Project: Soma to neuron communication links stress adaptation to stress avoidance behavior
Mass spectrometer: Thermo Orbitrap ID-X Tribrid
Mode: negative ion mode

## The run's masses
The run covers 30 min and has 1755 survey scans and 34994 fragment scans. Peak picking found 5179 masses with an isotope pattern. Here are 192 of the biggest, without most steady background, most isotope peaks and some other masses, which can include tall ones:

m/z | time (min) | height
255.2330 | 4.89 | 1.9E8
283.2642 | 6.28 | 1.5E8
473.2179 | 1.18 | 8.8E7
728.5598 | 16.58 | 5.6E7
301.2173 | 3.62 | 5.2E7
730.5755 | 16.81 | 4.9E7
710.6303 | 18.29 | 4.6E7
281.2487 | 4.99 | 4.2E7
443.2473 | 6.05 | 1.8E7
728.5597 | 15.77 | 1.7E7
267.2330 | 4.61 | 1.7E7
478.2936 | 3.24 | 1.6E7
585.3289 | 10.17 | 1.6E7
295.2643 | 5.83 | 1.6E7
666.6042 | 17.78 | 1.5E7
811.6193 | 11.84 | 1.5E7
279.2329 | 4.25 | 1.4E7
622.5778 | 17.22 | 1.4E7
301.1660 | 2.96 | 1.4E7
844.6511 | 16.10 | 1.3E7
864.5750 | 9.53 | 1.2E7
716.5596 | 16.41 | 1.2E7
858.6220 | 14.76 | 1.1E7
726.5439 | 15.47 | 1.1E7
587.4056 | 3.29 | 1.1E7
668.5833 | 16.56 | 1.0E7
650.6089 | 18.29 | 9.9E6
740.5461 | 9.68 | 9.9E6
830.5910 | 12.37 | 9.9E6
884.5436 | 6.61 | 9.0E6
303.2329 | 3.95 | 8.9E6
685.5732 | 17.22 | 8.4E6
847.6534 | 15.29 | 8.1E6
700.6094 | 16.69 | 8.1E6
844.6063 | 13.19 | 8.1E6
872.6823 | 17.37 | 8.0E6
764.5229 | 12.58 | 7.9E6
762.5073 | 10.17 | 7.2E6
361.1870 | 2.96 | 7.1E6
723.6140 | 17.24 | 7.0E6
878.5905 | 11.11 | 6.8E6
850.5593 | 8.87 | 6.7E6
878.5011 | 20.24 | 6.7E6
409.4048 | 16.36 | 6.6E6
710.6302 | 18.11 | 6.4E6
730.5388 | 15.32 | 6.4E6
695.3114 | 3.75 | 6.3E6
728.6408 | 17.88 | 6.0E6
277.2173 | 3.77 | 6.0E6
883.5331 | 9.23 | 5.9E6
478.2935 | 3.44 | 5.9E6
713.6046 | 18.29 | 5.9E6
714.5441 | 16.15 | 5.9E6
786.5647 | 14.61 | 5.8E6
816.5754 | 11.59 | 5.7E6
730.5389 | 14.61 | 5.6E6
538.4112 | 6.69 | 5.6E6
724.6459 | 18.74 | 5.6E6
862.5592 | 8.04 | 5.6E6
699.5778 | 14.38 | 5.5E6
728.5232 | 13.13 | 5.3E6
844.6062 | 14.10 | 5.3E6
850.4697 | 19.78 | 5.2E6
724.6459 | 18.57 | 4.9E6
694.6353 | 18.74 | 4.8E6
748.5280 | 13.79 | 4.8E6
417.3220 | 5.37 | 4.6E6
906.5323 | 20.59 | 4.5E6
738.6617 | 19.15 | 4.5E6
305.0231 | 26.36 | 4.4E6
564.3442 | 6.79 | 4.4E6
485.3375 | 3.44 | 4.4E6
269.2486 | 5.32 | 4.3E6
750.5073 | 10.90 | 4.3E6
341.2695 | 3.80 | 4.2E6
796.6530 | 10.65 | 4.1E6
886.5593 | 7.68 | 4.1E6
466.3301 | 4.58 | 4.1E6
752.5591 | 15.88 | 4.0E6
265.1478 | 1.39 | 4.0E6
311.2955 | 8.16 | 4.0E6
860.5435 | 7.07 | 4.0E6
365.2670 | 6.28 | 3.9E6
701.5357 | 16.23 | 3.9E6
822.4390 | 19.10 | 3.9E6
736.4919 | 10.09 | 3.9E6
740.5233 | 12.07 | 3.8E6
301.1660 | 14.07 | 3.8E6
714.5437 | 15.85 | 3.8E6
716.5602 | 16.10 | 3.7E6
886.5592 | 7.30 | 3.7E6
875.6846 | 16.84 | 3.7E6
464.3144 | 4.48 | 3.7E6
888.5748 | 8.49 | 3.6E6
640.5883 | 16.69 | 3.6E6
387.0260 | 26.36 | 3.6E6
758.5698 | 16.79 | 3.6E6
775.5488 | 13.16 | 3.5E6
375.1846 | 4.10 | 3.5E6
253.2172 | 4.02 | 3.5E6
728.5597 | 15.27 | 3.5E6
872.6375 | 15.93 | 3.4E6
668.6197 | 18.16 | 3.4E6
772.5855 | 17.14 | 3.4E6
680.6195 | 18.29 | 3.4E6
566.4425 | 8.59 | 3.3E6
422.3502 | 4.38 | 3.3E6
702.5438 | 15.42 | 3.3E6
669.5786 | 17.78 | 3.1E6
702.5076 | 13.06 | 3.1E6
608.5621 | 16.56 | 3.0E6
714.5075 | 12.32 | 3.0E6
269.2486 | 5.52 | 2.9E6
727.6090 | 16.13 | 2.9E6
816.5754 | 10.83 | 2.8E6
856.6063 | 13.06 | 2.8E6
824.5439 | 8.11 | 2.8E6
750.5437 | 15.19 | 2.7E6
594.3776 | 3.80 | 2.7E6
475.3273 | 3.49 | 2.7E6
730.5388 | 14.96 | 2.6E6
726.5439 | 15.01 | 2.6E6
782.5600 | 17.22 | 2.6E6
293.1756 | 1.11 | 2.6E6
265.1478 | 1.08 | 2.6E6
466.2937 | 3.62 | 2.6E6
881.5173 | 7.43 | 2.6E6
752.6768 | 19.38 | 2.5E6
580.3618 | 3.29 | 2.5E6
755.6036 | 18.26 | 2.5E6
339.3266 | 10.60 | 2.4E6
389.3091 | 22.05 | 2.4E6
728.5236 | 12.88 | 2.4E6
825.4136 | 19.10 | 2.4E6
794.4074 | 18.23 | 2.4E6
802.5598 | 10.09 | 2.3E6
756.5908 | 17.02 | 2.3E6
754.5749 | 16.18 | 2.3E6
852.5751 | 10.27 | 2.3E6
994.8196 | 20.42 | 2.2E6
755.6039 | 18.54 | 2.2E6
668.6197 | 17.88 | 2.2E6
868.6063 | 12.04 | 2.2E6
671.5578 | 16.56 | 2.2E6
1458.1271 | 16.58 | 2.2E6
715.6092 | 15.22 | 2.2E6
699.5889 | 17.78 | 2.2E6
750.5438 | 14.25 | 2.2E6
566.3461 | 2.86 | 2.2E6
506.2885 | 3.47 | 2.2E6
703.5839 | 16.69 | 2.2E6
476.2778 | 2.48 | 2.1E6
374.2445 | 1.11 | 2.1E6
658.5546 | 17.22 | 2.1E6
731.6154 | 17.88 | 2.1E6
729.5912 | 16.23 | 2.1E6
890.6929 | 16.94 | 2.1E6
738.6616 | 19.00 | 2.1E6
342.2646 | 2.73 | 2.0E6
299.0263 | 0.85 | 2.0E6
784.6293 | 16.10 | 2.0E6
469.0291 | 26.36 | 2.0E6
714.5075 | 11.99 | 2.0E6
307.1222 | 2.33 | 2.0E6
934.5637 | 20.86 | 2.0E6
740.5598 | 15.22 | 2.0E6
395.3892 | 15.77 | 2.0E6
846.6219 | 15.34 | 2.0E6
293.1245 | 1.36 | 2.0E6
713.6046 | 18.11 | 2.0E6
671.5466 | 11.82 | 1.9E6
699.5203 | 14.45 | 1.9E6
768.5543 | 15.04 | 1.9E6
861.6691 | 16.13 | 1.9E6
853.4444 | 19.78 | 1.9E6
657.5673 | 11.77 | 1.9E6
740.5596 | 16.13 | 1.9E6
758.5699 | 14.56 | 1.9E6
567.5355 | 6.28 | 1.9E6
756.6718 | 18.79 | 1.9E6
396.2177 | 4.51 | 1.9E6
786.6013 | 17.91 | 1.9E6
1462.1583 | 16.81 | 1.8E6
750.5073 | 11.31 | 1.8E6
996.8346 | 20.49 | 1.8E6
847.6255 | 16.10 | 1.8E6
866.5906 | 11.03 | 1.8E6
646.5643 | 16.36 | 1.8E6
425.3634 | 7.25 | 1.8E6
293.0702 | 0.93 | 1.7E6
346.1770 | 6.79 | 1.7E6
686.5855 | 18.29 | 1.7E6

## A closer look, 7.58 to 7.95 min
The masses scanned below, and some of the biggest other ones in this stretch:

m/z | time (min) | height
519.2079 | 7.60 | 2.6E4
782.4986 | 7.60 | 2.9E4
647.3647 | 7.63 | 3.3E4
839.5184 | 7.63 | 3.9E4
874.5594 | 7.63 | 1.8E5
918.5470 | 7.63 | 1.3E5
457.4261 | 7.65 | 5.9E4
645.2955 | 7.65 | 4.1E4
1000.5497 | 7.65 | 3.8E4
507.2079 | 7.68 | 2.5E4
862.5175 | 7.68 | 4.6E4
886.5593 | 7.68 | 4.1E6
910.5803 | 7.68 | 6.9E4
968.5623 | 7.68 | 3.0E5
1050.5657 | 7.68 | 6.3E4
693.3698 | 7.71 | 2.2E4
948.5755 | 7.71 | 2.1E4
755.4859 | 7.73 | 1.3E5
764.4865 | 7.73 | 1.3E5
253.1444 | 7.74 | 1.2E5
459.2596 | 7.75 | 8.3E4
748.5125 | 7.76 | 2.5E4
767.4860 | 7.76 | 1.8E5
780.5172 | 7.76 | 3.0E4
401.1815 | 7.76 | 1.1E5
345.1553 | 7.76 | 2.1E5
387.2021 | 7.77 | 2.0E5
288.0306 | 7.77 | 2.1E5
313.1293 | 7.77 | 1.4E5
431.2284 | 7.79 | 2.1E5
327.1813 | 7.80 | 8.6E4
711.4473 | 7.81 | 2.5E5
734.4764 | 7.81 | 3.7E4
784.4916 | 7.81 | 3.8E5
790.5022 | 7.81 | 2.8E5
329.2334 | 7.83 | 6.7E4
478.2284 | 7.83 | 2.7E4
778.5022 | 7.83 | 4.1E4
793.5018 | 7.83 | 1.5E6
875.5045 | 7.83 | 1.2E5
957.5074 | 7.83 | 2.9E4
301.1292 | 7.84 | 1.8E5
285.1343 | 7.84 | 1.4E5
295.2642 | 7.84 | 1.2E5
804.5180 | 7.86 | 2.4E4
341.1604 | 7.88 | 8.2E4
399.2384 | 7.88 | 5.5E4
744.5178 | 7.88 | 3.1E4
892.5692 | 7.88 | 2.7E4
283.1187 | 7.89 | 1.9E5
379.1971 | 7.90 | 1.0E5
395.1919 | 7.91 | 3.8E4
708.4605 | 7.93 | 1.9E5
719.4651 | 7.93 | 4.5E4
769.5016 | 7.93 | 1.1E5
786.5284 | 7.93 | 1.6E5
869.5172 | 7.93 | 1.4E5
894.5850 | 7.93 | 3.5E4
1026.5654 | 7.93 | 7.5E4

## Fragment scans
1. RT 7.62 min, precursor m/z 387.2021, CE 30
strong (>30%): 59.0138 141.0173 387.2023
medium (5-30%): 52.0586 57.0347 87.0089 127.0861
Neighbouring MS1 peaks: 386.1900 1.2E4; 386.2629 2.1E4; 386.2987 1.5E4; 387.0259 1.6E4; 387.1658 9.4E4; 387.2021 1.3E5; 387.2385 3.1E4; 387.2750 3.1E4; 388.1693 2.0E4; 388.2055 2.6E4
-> Best ion formula, uncertain: C19H31O8-. The spectrum may be mixed.
Fragment ions: 57.0347 C3H5O-; 59.0138 C2H3O2-; 87.0089 C3H3O3-; 387.2023 C19H31O8- (precursor)

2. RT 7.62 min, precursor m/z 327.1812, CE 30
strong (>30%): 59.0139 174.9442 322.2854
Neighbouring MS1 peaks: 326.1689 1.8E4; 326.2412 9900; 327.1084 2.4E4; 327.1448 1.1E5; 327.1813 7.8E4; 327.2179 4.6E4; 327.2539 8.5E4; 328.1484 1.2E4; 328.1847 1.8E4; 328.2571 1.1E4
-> Best ion formula, uncertain: C17H27O6-. The spectrum may be mixed.
Fragment ions: 59.0139 C2H3O2-

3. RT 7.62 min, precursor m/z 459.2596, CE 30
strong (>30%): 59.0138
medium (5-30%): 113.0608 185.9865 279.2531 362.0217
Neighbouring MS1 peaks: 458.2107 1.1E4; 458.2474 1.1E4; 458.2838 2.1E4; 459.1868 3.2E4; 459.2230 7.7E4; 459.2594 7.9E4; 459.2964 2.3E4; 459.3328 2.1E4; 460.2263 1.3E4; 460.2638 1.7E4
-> Best ion formula, uncertain: C23H39O9-. The spectrum may be mixed.
Fragment ions: 59.0138 C2H3O2-; 113.0608 C6H9O2-

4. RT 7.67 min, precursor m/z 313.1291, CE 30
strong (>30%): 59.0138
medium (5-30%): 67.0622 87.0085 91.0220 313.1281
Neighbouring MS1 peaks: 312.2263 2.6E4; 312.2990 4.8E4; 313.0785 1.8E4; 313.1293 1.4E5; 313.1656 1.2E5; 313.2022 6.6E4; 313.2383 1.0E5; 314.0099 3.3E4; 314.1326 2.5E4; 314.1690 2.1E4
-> Best ion formula, uncertain: C15H21O7-. A better scan would help confirm this. The spectrum may be mixed.
Fragment ions: 59.0138 C2H3O2-; 87.0085 C3H3O3-; 313.1281 C15H21O7- (precursor)

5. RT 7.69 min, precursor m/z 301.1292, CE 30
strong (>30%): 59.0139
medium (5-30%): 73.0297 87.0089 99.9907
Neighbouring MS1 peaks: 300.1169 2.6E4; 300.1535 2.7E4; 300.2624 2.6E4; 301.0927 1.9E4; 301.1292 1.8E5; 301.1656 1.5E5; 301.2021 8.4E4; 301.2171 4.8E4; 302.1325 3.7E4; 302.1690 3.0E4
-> Best ion formula, uncertain: C14H21O7-. The spectrum may be mixed.
Fragment ions: 59.0139 C2H3O2-; 73.0297 C3H5O2-; 87.0089 C3H3O3-

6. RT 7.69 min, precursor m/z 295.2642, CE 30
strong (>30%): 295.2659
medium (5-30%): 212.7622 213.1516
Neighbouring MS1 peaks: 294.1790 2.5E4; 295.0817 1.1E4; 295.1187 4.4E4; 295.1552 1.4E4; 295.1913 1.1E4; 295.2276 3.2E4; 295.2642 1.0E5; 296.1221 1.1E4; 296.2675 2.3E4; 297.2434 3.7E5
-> Composition C19H35O2-; not identified further. A better scan would help confirm this. The spectrum may be mixed.

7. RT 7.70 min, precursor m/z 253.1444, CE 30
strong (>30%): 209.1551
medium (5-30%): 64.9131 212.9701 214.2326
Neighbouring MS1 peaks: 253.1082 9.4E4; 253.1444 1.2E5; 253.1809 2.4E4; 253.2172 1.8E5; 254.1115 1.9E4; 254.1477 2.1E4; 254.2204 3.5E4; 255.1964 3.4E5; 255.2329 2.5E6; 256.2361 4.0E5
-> Ion C14H21O4-, likely [M-H]- of C14H22O4; structure open. The spectrum may be mixed.
Possible structures for C14H22O4 [M-H]- (probability): C=C1C(=O)OC(CCCCCCCC)C1C(=O)O: 26%; 4-methyl-2-octyl-5-oxo-2H-furan-3-carboxylic acid, CCCCCCCCC1OC(=O)C(C)=C1C(=O)O: 3%; other: 71%
Fragment ions: 209.1551 C13H21O2-

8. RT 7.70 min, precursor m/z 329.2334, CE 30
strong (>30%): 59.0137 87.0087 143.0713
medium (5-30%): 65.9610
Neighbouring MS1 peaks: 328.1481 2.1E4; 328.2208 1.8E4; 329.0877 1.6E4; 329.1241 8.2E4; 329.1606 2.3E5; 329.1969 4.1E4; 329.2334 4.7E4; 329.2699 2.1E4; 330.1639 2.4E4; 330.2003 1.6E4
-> Best ion formula, uncertain: C18H33O5-. The spectrum may be mixed.
Fragment ions: 59.0137 C2H3O2-; 87.0087 C3H3O3-; 143.0713 C7H11O3-

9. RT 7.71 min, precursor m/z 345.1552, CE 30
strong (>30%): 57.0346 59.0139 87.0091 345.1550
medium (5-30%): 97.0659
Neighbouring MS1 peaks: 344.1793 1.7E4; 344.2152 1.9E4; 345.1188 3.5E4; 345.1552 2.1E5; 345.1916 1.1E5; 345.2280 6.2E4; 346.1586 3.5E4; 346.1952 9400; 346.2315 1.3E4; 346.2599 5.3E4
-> Best ion formula, uncertain: C16H25O8-.
Fragment ions: 57.0346 C3H5O-; 59.0139 C2H3O2-; 87.0091 C3H3O3-; 97.0659 C6H9O-; 345.1550 C16H25O8- (precursor)

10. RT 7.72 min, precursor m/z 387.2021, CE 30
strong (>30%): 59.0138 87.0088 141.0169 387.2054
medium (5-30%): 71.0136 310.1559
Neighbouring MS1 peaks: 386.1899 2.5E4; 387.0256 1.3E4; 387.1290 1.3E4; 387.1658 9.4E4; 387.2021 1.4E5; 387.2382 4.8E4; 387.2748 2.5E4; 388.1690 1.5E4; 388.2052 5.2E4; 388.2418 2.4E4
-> Best ion formula, uncertain: C19H31O8-. The spectrum may be mixed.
Fragment ions: 59.0138 C2H3O2-; 71.0136 C3H3O2-; 87.0088 C3H3O3-; 387.2054 C19H31O8- (precursor)

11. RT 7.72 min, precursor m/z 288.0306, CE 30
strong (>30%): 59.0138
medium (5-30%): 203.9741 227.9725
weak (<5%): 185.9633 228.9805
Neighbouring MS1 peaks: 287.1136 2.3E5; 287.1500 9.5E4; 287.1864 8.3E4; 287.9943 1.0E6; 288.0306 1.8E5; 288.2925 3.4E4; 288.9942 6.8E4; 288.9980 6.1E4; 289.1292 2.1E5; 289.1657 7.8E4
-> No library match. Candidate ion formulas, none certain: C11H12Cl2N3O2- 0.39. The spectrum may be mixed.

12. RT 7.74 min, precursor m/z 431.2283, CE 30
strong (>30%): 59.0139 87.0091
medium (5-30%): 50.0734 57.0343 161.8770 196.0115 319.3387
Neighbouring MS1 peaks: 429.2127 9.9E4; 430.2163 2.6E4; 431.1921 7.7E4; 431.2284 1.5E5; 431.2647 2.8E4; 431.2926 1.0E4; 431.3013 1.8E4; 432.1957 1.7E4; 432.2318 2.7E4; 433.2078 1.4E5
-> Best ion formula, uncertain: C21H35O9-.
Fragment ions: 57.0343 C3H5O-; 59.0139 C2H3O2-; 87.0091 C3H3O3-

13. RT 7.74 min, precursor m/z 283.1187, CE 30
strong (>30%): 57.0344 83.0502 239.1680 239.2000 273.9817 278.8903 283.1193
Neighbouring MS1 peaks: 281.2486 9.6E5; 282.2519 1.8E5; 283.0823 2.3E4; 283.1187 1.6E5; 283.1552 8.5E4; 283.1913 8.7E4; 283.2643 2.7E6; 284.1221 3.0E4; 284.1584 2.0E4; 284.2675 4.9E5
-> Best ion formula, uncertain: C14H19O6-. A better scan would help confirm this. The spectrum may be mixed.

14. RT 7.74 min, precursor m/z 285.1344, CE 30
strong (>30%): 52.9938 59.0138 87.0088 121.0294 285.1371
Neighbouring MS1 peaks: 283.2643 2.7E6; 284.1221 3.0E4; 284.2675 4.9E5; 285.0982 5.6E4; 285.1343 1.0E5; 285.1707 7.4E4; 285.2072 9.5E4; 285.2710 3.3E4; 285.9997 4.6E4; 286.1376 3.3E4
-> Best ion formula, uncertain: C14H21O6-. The spectrum may be mixed.
Fragment ions: 59.0138 C2H3O2-; 87.0088 C3H3O3-; 121.0294 C7H5O2-; 285.1371 C14H21O6- (precursor)

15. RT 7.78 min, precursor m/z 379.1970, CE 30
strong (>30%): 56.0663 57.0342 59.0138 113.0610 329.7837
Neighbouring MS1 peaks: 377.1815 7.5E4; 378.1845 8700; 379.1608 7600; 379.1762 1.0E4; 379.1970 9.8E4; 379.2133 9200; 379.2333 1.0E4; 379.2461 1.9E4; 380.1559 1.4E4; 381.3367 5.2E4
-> Best ion formula, uncertain: C17H31O9-.
Fragment ions: 57.0342 C3H5O-; 59.0138 C2H3O2-; 113.0610 C6H9O2-

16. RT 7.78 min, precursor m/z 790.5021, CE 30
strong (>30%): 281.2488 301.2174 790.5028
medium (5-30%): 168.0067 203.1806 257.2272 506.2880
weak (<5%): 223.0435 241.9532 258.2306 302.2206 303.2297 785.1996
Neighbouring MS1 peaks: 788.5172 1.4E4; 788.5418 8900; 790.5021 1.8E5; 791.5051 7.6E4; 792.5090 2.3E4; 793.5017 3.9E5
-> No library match. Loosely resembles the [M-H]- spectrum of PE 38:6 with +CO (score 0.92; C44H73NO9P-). No confident formula.

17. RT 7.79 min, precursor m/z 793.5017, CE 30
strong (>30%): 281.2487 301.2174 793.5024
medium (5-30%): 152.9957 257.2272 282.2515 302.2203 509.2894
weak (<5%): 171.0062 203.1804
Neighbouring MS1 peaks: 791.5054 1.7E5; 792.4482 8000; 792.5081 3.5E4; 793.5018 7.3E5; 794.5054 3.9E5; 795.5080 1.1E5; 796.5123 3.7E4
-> The fragments point to phosphatidylglycerol (or its isomer BMP): PG 18:1_20:5, C44H75O10P, [M-H]-. Chain lengths come from the fragments; sn-positions and double-bond positions are open.
Fragment ions: 152.9957 C3H6O5P-; 171.0062 C3H8O6P-; 257.2272 C19H29-; 281.2487 C18H33O2-; 301.2174 C20H29O2-; 509.2894 C24H46O9P-; 793.5024 C44H74O10P- (precursor)

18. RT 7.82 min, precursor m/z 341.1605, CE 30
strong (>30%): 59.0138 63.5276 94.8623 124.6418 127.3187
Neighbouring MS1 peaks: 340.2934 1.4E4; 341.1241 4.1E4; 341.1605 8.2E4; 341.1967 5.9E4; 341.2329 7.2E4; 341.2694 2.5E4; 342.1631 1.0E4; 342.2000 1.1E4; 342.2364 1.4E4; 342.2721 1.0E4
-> Composition C17H25O7-; not identified further. A better scan would help confirm this. The spectrum may be mixed.

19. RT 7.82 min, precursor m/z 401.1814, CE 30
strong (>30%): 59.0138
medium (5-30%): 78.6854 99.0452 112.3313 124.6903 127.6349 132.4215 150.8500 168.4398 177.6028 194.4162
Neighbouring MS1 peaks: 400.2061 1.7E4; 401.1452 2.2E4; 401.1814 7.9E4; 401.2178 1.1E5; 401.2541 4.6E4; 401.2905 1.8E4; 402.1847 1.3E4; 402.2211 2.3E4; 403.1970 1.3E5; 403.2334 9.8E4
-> Composition C19H29O9-; not identified further. Much of the strong signal is not assigned to this ion. The spectrum may be mixed.

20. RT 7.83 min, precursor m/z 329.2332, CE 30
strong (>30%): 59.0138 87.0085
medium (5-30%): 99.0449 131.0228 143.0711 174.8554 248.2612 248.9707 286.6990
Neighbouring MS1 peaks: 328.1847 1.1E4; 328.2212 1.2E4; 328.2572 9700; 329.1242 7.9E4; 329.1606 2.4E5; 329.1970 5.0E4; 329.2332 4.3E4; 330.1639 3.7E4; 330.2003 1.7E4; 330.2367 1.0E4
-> Best ion formula, uncertain: C18H33O5-. A better scan would help confirm this. The spectrum may be mixed.
Fragment ions: 59.0138 C2H3O2-; 87.0085 C3H3O3-; 99.0449 C5H7O2-; 143.0711 C7H11O3-

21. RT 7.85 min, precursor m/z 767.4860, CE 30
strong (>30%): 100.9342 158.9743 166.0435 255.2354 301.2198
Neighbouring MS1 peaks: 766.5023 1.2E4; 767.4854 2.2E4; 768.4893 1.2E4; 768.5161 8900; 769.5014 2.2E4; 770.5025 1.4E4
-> Best ion formula, uncertain: C42H72O10P-.

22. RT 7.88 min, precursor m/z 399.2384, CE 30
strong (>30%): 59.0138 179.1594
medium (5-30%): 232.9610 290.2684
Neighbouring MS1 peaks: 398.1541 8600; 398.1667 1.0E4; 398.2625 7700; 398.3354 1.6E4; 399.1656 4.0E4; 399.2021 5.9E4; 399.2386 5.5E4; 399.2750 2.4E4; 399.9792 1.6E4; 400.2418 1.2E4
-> Composition C21H35O7-; not identified further.
Fragment ions: 59.0138 C2H3O2-

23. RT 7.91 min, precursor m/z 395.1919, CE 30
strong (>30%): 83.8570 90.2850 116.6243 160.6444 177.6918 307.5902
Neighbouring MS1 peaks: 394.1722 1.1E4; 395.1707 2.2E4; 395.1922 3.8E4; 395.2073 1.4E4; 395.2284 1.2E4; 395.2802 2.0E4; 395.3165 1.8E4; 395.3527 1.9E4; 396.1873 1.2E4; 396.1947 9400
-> Best ion formula, uncertain: C17H31O10-. Another ion of the same compound would help confirm this. Much of the strong signal is not assigned to this ion. The spectrum may be mixed.

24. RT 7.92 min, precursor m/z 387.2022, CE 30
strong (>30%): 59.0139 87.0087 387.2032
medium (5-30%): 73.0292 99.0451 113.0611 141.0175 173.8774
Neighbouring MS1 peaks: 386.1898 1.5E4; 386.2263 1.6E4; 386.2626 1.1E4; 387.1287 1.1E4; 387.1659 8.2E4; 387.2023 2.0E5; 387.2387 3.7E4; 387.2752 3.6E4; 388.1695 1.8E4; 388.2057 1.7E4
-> Best ion formula, uncertain: C19H31O8-.
Fragment ions: 59.0139 C2H3O2-; 73.0292 C3H5O2-; 87.0087 C3H3O3-; 99.0451 C5H7O2-; 113.0611 C6H9O2-; 387.2032 C19H31O8- (precursor)

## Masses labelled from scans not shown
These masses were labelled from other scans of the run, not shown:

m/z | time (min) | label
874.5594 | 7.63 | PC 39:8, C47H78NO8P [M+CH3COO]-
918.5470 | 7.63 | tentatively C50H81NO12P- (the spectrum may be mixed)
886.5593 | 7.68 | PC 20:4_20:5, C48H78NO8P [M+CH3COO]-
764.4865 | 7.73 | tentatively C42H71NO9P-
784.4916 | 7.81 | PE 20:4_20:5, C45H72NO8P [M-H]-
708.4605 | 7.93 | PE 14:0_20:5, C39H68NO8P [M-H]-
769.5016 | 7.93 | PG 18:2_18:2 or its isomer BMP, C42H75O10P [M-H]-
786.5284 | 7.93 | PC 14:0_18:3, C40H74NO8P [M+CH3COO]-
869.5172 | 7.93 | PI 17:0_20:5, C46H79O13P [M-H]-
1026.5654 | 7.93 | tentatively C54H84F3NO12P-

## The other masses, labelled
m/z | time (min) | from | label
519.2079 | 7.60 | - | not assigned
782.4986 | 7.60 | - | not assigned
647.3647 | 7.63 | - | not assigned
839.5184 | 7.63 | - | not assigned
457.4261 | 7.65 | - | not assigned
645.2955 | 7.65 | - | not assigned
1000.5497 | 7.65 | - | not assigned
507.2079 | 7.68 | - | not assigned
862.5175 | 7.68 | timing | probably [M+Cl]- of the molecule that gives 886.5593 (PC 20:4_20:5)
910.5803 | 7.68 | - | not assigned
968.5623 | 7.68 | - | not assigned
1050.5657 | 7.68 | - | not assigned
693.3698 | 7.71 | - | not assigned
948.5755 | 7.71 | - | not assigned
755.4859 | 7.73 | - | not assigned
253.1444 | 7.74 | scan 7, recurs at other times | probably C14H22O4 [M-H]- (the spectrum may be mixed) (perhaps background, or a peak's tail)
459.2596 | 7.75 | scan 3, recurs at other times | tentatively C23H39O9- (the spectrum may be mixed) (perhaps background, or a peak's tail)
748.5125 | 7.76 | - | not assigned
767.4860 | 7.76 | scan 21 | tentatively C42H72O10P-
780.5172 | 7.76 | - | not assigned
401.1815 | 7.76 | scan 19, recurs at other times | probably C19H29O9- (the spectrum may be mixed) (perhaps background, or a peak's tail)
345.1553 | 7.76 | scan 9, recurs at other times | tentatively C16H25O8- (perhaps background, or a peak's tail)
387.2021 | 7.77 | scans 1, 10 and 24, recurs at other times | tentatively C19H31O8- (the spectrum may be mixed) (perhaps background, or a peak's tail)
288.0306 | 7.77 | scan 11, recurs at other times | not assigned (perhaps background, or a peak's tail)
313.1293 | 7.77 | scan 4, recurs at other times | tentatively C15H21O7- (the spectrum may be mixed) (perhaps background, or a peak's tail)
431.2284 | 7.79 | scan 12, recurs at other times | tentatively C21H35O9- (perhaps background, or a peak's tail)
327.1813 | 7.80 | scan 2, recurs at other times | tentatively C17H27O6- (the spectrum may be mixed) (perhaps background, or a peak's tail)
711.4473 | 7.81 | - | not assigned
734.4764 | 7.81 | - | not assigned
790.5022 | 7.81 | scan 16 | not assigned
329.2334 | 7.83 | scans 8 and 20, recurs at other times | tentatively C18H33O5- (the spectrum may be mixed) (perhaps background, or a peak's tail)
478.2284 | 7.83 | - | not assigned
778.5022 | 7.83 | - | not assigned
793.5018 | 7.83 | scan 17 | PG 18:1_20:5 or its isomer BMP, C44H75O10P [M-H]-
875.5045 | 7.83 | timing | probably [M-H+CH3COONa]- of the molecule that gives 793.5018 (PG 18:1_20:5 or its isomer BMP)
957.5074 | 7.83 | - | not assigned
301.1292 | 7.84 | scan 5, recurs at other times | tentatively C14H21O7- (the spectrum may be mixed) (perhaps background, or a peak's tail)
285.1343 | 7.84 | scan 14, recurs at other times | tentatively C14H21O6- (the spectrum may be mixed) (perhaps background, or a peak's tail)
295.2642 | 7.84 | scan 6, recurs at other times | probably C19H35O2- (the spectrum may be mixed) (perhaps background, or a peak's tail)
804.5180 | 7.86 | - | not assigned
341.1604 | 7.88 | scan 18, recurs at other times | probably C17H25O7- (the spectrum may be mixed) (perhaps background, or a peak's tail)
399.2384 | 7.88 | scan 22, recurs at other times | C21H35O7- (perhaps background, or a peak's tail)
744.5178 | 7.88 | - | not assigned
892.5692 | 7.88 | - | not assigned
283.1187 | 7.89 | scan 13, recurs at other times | tentatively C14H19O6- (the spectrum may be mixed) (perhaps background, or a peak's tail)
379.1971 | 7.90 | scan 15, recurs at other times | tentatively C17H31O9- (perhaps background, or a peak's tail)
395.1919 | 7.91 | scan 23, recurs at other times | tentatively C17H31O10- (the spectrum may be mixed) (perhaps background, or a peak's tail)
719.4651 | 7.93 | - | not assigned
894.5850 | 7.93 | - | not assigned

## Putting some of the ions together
- At 7.68 min, 2 masses probably come from one molecule, PC 20:4_20:5 (C48H78NO8P): 886.5593 [M+CH3COO]- and 862.5175 [M+Cl]-.
- At 7.83 min, 2 masses probably come from one molecule, PG 18:1_20:5 or its isomer BMP (C44H75O10P): 793.5018 [M-H]- and 875.5045 [M-H+CH3COONa]-.